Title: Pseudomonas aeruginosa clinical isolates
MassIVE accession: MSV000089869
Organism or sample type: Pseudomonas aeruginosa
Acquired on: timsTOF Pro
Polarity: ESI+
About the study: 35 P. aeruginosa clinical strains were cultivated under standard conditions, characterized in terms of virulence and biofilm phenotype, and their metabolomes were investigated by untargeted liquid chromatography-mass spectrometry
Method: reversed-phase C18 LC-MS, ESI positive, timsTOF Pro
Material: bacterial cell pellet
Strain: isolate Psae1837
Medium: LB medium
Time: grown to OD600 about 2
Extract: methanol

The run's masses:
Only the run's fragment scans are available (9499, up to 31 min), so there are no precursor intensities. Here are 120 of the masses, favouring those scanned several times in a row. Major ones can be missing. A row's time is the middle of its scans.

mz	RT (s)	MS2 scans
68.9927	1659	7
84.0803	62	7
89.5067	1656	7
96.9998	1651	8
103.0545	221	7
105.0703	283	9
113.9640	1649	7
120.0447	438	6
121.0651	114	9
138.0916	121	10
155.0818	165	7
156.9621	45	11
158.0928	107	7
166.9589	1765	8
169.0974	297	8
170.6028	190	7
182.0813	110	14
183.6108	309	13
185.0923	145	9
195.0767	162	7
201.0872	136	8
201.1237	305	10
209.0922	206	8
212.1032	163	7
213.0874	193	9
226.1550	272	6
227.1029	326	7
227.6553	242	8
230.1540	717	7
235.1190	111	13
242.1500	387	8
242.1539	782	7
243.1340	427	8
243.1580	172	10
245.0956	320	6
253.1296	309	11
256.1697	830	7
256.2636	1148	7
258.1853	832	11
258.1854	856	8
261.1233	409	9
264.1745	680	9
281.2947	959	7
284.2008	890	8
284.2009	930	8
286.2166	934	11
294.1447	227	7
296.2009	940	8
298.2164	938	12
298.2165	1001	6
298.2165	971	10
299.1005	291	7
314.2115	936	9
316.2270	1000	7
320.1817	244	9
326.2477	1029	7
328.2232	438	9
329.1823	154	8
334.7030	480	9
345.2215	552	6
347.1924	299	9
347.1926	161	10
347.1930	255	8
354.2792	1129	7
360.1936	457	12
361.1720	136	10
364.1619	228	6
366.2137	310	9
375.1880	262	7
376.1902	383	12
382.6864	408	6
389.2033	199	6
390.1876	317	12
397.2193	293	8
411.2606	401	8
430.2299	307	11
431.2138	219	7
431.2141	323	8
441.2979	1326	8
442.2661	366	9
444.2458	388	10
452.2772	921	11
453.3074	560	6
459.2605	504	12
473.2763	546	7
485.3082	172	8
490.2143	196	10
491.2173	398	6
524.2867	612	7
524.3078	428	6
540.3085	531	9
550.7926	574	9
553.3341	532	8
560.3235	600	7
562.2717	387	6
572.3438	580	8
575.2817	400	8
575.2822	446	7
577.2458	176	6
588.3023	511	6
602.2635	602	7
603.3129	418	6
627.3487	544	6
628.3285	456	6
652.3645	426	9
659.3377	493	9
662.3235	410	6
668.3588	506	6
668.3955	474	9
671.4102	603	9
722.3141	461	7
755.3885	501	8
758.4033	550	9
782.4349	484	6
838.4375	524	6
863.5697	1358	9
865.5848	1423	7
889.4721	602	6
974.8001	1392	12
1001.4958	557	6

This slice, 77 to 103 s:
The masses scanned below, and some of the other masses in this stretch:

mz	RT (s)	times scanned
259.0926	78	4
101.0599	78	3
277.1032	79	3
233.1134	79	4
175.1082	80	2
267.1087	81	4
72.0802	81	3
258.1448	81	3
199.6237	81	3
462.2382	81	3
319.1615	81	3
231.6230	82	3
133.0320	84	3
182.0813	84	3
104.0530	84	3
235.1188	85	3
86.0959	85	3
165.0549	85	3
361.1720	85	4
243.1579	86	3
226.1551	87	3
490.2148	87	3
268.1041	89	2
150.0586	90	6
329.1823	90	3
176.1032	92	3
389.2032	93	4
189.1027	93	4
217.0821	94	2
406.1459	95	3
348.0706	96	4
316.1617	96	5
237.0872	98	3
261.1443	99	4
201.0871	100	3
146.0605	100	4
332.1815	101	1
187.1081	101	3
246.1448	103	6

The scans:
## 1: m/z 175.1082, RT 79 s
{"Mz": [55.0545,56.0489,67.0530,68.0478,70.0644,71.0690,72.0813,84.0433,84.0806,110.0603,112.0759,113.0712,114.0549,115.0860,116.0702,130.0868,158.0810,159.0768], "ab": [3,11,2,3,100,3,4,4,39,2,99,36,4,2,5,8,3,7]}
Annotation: The ion is C7H15N2O3+.
Peak formulas, by exact mass:
56.0489 = C3H6N+
70.0644 = C4H8N+
72.0813 = C4H10N+
84.0806 = C5H10N+ (loss of C2H5NO3)
112.0759 = C6H10NO+ (loss of CH5NO2)
113.0712 = C5H9N2O+ (loss of C2H6O2)
114.0549 = C5H8NO2+ (loss of C2H7NO)
116.0702 = C5H10NO2+ (loss of C2H5NO)
130.0868 = C6H12NO2+ (loss of CH3NO)
159.0768 = C6H11N2O3+ (loss of CH4)

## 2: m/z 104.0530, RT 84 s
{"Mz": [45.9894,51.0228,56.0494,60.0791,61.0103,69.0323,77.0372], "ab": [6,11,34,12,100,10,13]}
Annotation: The ion is C4H10NS+. May be an in-source fragment.
Peak formulas, by exact mass:
51.0228 = C4H3+
56.0494 = C3H6N+ (loss of CH4S)
61.0103 = C2H5S+ (loss of C2H5N)

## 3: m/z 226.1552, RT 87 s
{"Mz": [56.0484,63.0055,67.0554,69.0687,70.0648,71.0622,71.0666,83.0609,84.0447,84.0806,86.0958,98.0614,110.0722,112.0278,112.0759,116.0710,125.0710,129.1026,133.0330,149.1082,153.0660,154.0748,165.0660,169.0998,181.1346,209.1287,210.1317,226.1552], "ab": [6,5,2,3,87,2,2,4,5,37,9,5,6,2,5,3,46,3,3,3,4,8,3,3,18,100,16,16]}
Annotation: Ion C11H20N3O2+, likely [M+H]+ of C11H19N3O2; structure open.
Peak formulas, by exact mass:
70.0648 = C4H8N+
84.0447 = C4H6NO+
84.0806 = C5H10N+
86.0958 = C5H12N+
110.0722 = C5H8N3+
112.0759 = C6H10NO+
125.0710 = C6H9N2O+
153.0660 = C7H9N2O2+ (loss of C4H11N)
181.1346 = C10H17N2O+ (loss of CH3NO)
209.1287 = C11H17N2O2+ (loss of NH3)
226.1552 = precursor

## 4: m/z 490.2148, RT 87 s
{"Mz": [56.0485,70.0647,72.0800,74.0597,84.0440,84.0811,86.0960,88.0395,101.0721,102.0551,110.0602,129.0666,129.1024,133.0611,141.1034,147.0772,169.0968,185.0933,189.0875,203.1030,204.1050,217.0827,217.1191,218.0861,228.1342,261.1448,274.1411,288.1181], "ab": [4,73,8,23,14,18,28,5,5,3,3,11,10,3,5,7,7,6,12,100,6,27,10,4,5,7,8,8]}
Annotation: Ion C19H32N5O10+, likely [M+H]+ of C19H31N5O10; structure open. Class: Polypeptides.
Peak formulas, by exact mass:
70.0647 = C4H8N+
72.0800 = C4H10N+
74.0597 = C3H8NO+
84.0440 = C4H6NO+
84.0811 = C5H10N+
86.0960 = C5H12N+
88.0395 = C3H6NO2+
129.0666 = C5H9N2O2+
129.1024 = C6H13N2O+
141.1034 = C7H13N2O+
147.0772 = C5H11N2O3+
169.0968 = C8H13N2O2+
185.0933 = C8H13N2O3+
189.0875 = C7H13N2O4+
203.1030 = C8H15N2O4+
217.0827 = C8H13N2O5+
217.1191 = C9H17N2O4+
228.1342 = C10H18N3O3+
261.1448 = C11H21N2O5+
274.1411 = C11H20N3O5+
288.1181 = C11H18N3O6+

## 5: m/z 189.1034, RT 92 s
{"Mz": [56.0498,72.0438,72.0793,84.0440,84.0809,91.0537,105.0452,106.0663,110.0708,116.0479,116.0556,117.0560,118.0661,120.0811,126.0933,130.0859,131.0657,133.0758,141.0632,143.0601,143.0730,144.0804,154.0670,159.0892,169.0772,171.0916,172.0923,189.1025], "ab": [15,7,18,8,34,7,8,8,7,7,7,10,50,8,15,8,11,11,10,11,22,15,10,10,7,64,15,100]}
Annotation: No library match. No confident formula. Mass differences fit H2O + NH3 to 154.0670. By mass alone: 171.0916 C11H11N2+, 144.0804 C10H10N+, 143.0601 C9H7N2+, 133.0758 C8H9N2+, 120.0811 C8H10N+, 105.0452 C6H5N2+, 91.0537 C7H7+, 84.0440 C4H6NO+, 72.0438 C3H6NO+, 56.0498 C3H6N+.

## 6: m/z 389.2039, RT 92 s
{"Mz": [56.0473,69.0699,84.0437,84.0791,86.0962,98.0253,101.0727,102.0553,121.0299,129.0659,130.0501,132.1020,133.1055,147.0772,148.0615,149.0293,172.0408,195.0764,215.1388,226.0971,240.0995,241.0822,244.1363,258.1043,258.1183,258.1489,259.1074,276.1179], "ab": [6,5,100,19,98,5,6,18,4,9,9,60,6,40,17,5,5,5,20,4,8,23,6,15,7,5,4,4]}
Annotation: Ion C16H29N4O7+, likely [M+H]+ of C16H28N4O7; structure open.
Peak formulas, by exact mass:
69.0699 = C5H9+
84.0437 = C4H6NO+
86.0962 = C5H12N+
102.0553 = C4H8NO2+
129.0659 = C5H9N2O2+
130.0501 = C5H8NO3+
132.1020 = C6H14NO2+
147.0772 = C5H11N2O3+
148.0615 = C5H10NO4+
195.0764 = C9H11N2O3+
215.1388 = C10H19N2O3+
226.0971 = C13H12N3O+
241.0822 = C10H13N2O5+

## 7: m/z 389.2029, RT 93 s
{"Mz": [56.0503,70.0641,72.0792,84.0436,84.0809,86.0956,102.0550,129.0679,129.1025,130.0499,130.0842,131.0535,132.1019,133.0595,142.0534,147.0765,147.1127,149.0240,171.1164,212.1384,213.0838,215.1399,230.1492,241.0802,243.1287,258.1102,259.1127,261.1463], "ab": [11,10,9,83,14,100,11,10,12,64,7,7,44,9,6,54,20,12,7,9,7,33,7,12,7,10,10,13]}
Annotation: Ion C16H29N4O7+, likely [M+H]+ of C16H28N4O7; structure open.
Candidates for C16H28N4O7 [M+H]+, with the chance of each:
Leu-Glu-Gln, CC(C)CC(N)C(=O)NC(CCC(=O)O)C(=O)NC(CCC(N)=O)C(=O)O: 0.08
Ile-Glu-Gln, CCC(C)C(N)C(=O)NC(CCC(=O)O)C(=O)NC(CCC(N)=O)C(=O)O: 0.06
other: 0.86
Peak formulas, by exact mass:
56.0503 = C3H6N+
84.0436 = C4H6NO+
84.0809 = C5H10N+
86.0956 = C5H12N+
102.0550 = C4H8NO2+
129.1025 = C6H13N2O+
130.0499 = C5H8NO3+
132.1019 = C6H14NO2+
147.0765 = C5H11N2O3+
147.1127 = C6H15N2O2+
149.0240 = C8H5O3+
171.1164 = C13H15+
213.0838 = C4H13N4O6+
215.1399 = C10H19N2O3+
230.1492 = C10H20N3O3+

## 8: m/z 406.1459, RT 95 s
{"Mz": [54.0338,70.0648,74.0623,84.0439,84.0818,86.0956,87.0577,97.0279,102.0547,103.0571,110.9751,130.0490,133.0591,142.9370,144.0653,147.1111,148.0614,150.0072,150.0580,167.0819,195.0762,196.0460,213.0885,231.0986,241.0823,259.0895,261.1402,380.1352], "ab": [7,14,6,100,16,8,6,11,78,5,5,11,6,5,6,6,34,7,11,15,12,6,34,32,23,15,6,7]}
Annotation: Ion C15H24N3O10+, likely [M+H]+ of C15H23N3O10; structure open.
Candidates for C15H23N3O10 [M+H]+, with the chance of each:
H-Glu-Glu-Glu-OH, NC(CCC(=O)O)C(=O)NC(CCC(=O)O)C(=O)NC(CCC(=O)O)C(=O)O: 0.49
NC(CCC(=O)O)C(=O)OC(=O)CCC(N)C(=O)OC(=O)C(N)CCC(=O)O: 0.03
other: 0.48
Peak formulas, by exact mass:
54.0338 = C3H4N+
70.0648 = C4H8N+
84.0439 = C4H6NO+
84.0818 = C5H10N+
86.0956 = C5H12N+
97.0279 = C5H5O2+
102.0547 = C4H8NO2+
144.0653 = C6H10NO3+
148.0614 = C5H10NO4+
167.0819 = C8H11N2O2+
195.0762 = C9H11N2O3+
196.0460 = C5H10NO7+
231.0986 = C9H15N2O5+
241.0823 = C10H13N2O5+

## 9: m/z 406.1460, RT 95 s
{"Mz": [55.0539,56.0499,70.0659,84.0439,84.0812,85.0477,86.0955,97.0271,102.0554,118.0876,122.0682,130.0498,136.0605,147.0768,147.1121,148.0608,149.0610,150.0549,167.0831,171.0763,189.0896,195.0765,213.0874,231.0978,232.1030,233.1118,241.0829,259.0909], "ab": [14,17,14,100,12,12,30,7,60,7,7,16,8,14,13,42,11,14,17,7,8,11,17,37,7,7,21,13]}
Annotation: Ion C15H24N3O10+, likely [M+H]+ of C15H23N3O10; structure open.
Candidates for C15H23N3O10 [M+H]+, with the chance of each:
H-Glu-Glu-Glu-OH, NC(CCC(=O)O)C(=O)NC(CCC(=O)O)C(=O)NC(CCC(=O)O)C(=O)O: 0.49
NC(CCC(=O)O)C(=O)OC(=O)CCC(N)C(=O)OC(=O)C(N)CCC(=O)O: 0.03
other: 0.48
Peak formulas, by exact mass:
55.0539 = C4H7+
56.0499 = C3H6N+
70.0659 = C4H8N+
84.0439 = C4H6NO+
84.0812 = C5H10N+
102.0554 = C4H8NO2+
130.0498 = C5H8NO3+
136.0605 = C4H10NO4+
147.0768 = C5H11N2O3+
147.1121 = C6H15N2O2+
148.0608 = C5H10NO4+
150.0549 = C8H8NO2+
171.0763 = C7H11N2O3+
195.0765 = C9H11N2O3+
213.0874 = C9H13N2O4+
231.0978 = C9H15N2O5+
241.0829 = C10H13N2O5+

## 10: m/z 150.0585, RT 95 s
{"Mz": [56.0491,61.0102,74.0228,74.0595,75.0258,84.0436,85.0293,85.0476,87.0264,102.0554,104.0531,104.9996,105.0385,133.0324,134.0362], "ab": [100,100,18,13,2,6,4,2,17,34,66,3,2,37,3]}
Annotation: [M+H]+, C5H11NO2S, CSCCC(N)C(=O)O, Methionine [level 2].
Peak formulas, by exact mass:
56.0491 = C3H6N+ (loss of C2H6O2S)
61.0102 = C2H5S+ (loss of C3H7NO2)
74.0228 = C2H4NO2+ (loss of C3H8S)
74.0595 = C3H8NO+ (loss of C2H4OS)
84.0436 = C4H6NO+
85.0293 = C4H5O2+
87.0264 = C4H7S+ (loss of CH5NO2)
102.0554 = C4H8NO2+ (loss of CH4S)
104.0531 = C4H10NS+ (loss of CH2O2)
104.9996 = C3H5O2S+ (loss of C2H7N)
133.0324 = C5H9O2S+ (loss of NH3)

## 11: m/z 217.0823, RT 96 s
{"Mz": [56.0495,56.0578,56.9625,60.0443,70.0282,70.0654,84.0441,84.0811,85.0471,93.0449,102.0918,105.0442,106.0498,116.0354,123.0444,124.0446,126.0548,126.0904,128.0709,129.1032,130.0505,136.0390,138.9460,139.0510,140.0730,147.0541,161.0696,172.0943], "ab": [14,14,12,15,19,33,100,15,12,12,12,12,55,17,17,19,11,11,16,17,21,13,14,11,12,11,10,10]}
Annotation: Best ion formula, uncertain: C8H13N2O5+.
Candidates for C8H12N2O5 [M+H]+, with the chance of each:
O=C1CCC(C(=O)NC(CO)C(=O)O)N1: 0.15
other: 0.85
Peak formulas, by exact mass:
56.0495 = C3H6N+
60.0443 = C2H6NO+
70.0282 = C3H4NO+
70.0654 = C4H8N+
84.0441 = C4H6NO+
84.0811 = C5H10N+
93.0449 = C5H5N2+
102.0918 = C5H12NO+
105.0442 = C6H5N2+
106.0498 = C3H8NO3+
123.0444 = C7H7O2+ (loss of CH6N2O3)
126.0548 = C6H8NO2+ (loss of C2H5NO3)
128.0709 = C6H10NO2+ (loss of C2H3NO3)
129.1032 = C6H13N2O+ (loss of C2O4)
130.0505 = C5H8NO3+ (loss of C3H5NO2)
136.0390 = C7H6NO2+
139.0510 = C6H7N2O2+ (loss of C2H6O3)

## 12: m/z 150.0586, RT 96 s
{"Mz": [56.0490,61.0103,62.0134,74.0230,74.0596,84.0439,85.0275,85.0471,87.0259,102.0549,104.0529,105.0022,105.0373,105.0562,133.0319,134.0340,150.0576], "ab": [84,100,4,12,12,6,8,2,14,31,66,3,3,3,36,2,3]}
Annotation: C5H11NO2S, seen as [M+H]+. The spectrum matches Methionine, CSCCC(N)C(=O)O (MSI level 2).
Peak formulas, by exact mass:
56.0490 = C3H6N+ (loss of C2H6O2S)
61.0103 = C2H5S+ (loss of C3H7NO2)
74.0230 = C2H4NO2+ (loss of C3H8S)
74.0596 = C3H8NO+ (loss of C2H4OS)
84.0439 = C4H6NO+
87.0259 = C4H7S+ (loss of CH5NO2)
102.0549 = C4H8NO2+ (loss of CH4S)
104.0529 = C4H10NS+ (loss of CH2O2)
105.0373 = C4H9OS+ (loss of CH3NO)
133.0319 = C5H9O2S+ (loss of NH3)
150.0576 = precursor

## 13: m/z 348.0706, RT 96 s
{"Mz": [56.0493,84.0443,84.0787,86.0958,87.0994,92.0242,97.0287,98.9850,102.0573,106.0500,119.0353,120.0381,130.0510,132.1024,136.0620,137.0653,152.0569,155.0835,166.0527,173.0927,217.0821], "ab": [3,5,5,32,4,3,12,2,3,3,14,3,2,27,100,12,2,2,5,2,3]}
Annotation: [M+H]+ of C10H14N5O7P; probably adenosine 5'-monophosphate, Nc1ncnc2c1ncn2C1OC(COP(=O)(O)O)C(O)C1O or a near isomer.
Candidates for C10H14N5O7P [M+H]+, with the chance of each:
adenosine 5'-monophosphate, Nc1ncnc2c1ncn2C1OC(COP(=O)(O)O)C(O)C1O: 0.26
2'-Adenylic acid, Nc1ncnc2c1ncn2C1OC(CO)C(O)C1OP(=O)(O)O: 0.10
3'-AMP, Nc1ncnc2c1ncn2C1OC(CO)C(OP(=O)(O)O)C1O: 0.04
Alpha-adenosine monophosphate, Nc1ncnc2ncn(C3OC(COP(=O)(O)O)C(O)C3O)c12: 0.03
other: 0.57
Peak formulas, by exact mass:
84.0443 = C4H6NO+
86.0958 = C5H12N+
97.0287 = C5H5O2+
119.0353 = C5H3N4+
136.0620 = C5H6N5+

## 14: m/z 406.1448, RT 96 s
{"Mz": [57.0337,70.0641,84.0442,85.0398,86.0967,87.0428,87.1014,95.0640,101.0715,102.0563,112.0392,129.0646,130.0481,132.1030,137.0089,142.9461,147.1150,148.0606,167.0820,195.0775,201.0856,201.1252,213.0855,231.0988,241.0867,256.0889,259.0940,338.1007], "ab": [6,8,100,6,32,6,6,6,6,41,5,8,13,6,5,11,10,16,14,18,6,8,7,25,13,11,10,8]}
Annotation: Ion C15H24N3O10+, likely [M+H]+ of C15H23N3O10; structure open.
Candidates for C15H23N3O10 [M+H]+, with the chance of each:
H-Glu-Glu-Glu-OH, NC(CCC(=O)O)C(=O)NC(CCC(=O)O)C(=O)NC(CCC(=O)O)C(=O)O: 0.49
NC(CCC(=O)O)C(=O)OC(=O)CCC(N)C(=O)OC(=O)C(N)CCC(=O)O: 0.03
other: 0.48
Peak formulas, by exact mass:
57.0337 = C3H5O+
84.0442 = C4H6NO+
85.0398 = C3H5N2O+
86.0967 = C5H12N+
101.0715 = C4H9N2O+
112.0392 = C5H6NO2+
132.1030 = C6H14NO2+
137.0089 = C3H5O6+
148.0606 = C5H10NO4+
167.0820 = C8H11N2O2+
195.0775 = C9H11N2O3+
231.0988 = C9H15N2O5+
259.0940 = C10H15N2O6+

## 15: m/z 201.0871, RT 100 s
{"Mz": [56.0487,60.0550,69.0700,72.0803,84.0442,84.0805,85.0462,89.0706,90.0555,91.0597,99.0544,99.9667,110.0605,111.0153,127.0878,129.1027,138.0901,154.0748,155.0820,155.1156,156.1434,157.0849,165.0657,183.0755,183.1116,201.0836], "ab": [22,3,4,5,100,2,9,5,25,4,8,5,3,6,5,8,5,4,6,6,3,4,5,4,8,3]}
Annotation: Ion C8H13N2O4+, likely [M+H]+ of C8H12N2O4; structure open. This scan alone may not settle the call.
Candidates for C8H12N2O4 [M+H]+, with the chance of each:
3-[(2S,5S)-5-methyl-3,6-dioxopiperazin-2-yl]propanoic acid, CC1NC(=O)C(CCC(=O)O)NC1=O: 0.10
other: 0.90
Peak formulas, by exact mass:
56.0487 = C3H6N+
72.0803 = C4H10N+
84.0442 = C4H6NO+
89.0706 = C3H9N2O+
90.0555 = C3H8NO2+
127.0878 = C6H11N2O+ (loss of C2H2O3)
129.1027 = C6H13N2O+ (loss of C2O3)
155.0820 = C7H11N2O2+ (loss of CH2O2)
165.0657 = C8H9N2O2+ (loss of 2 H2O)

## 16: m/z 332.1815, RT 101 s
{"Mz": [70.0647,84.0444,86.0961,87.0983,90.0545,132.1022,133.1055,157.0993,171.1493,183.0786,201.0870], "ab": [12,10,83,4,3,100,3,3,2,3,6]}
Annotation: Ion C14H26N3O6+, likely [M+H]+ of C14H25N3O6; structure open.
Candidates for C14H25N3O6 [M+H]+, with the chance of each:
Glu-Ala-Ile, CCC(C)C(NC(=O)C(C)NC(=O)C(N)CCC(=O)O)C(=O)O: 0.06
Ala-Glu-Ile, CCC(C)C(NC(=O)C(CCC(=O)O)NC(=O)C(C)N)C(=O)O: 0.05
other: 0.89
Peak formulas, by exact mass:
70.0647 = C4H8N+
84.0444 = C4H6NO+
86.0961 = C5H12N+
132.1022 = C6H14NO2+
201.0870 = C8H13N2O4+

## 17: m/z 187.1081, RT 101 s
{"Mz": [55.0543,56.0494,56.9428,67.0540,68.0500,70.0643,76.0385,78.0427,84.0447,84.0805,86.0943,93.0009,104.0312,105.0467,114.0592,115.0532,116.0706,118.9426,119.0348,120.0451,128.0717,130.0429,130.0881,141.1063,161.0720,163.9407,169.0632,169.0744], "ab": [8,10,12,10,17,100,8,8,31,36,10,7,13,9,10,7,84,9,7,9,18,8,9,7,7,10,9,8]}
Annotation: Ion C8H15N2O3+, likely [M+H]+ of C8H14N2O3; structure open.
Candidates for C8H14N2O3 [M+H]+, with the chance of each:
Alanyl-proline, CC(N)C(=O)N1CCCC1C(=O)O: 0.24
1-[2-(methylamino)acetyl]pyrrolidine-2-carboxylic acid, CNCC(=O)N1CCCC1C(=O)O: 0.04
other: 0.72
Peak formulas, by exact mass:
55.0543 = C4H7+
56.0494 = C3H6N+
67.0540 = C5H7+
68.0500 = C4H6N+
70.0643 = C4H8N+
76.0385 = C2H6NO2+
84.0447 = C4H6NO+
84.0805 = C5H10N+
116.0706 = C5H10NO2+ (loss of C3H5NO)
120.0451 = C7H6NO+
128.0717 = C6H10NO2+ (loss of C2H5NO)

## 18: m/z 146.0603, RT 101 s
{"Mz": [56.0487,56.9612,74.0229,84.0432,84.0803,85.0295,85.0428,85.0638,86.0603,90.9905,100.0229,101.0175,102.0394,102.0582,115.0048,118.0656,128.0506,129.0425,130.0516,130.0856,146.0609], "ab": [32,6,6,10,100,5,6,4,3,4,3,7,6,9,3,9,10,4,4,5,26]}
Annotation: Best ion formula, uncertain: C9H8NO+. May be an in-source fragment. Some main peaks are unassigned, so the spectrum may be mixed.

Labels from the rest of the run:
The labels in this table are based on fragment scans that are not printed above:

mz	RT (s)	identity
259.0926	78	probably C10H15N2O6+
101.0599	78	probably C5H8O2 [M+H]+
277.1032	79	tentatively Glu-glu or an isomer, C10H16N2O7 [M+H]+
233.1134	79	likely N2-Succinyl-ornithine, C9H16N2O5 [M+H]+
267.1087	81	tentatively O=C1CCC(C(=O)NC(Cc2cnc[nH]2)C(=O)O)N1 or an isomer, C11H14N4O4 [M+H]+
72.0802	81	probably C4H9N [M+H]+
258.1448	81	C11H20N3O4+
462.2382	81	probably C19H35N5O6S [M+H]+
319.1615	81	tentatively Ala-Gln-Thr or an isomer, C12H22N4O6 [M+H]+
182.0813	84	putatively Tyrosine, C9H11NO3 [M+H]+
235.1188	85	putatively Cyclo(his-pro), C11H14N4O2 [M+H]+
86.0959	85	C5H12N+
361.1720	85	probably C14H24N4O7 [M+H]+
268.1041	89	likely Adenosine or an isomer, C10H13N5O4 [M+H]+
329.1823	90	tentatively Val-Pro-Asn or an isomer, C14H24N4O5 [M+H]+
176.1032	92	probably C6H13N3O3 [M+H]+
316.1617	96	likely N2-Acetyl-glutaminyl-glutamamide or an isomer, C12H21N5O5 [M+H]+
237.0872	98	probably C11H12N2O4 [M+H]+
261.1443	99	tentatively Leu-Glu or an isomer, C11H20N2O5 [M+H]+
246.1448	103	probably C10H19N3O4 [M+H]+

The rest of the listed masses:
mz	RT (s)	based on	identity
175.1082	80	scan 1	C7H15N2O3+
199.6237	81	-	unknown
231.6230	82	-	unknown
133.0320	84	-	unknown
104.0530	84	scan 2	C4H10NS+
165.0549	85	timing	probably [M+H-NH3]+ of the molecule that gives 182.0813 (putatively Tyrosine)
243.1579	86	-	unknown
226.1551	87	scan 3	probably C11H19N3O2 [M+H]+
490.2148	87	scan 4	probably C19H31N5O10 [M+H]+
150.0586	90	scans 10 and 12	putatively Methionine, C5H11NO2S [M+H]+
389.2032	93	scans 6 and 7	probably C16H28N4O7 [M+H]+
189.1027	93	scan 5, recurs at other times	unknown (perhaps background, or a peak's tail)
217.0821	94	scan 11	tentatively C8H13N2O5+
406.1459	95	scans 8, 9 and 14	probably C15H23N3O10 [M+H]+
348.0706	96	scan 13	likely adenosine 5'-monophosphate or an isomer, C10H14N5O7P [M+H]+
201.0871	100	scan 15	probably C8H12N2O4 [M+H]+
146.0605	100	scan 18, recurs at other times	tentatively C9H8NO+ (the spectrum may be mixed) (perhaps background, or a peak's tail)
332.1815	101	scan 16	probably C14H25N3O6 [M+H]+
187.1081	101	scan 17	probably C8H14N2O3 [M+H]+

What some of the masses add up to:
- At 84 s, 2 masses probably come from one molecule, putatively Tyrosine (C9H11NO3): 182.0813 [M+H]+ and 165.0549 [M+H-NH3]+.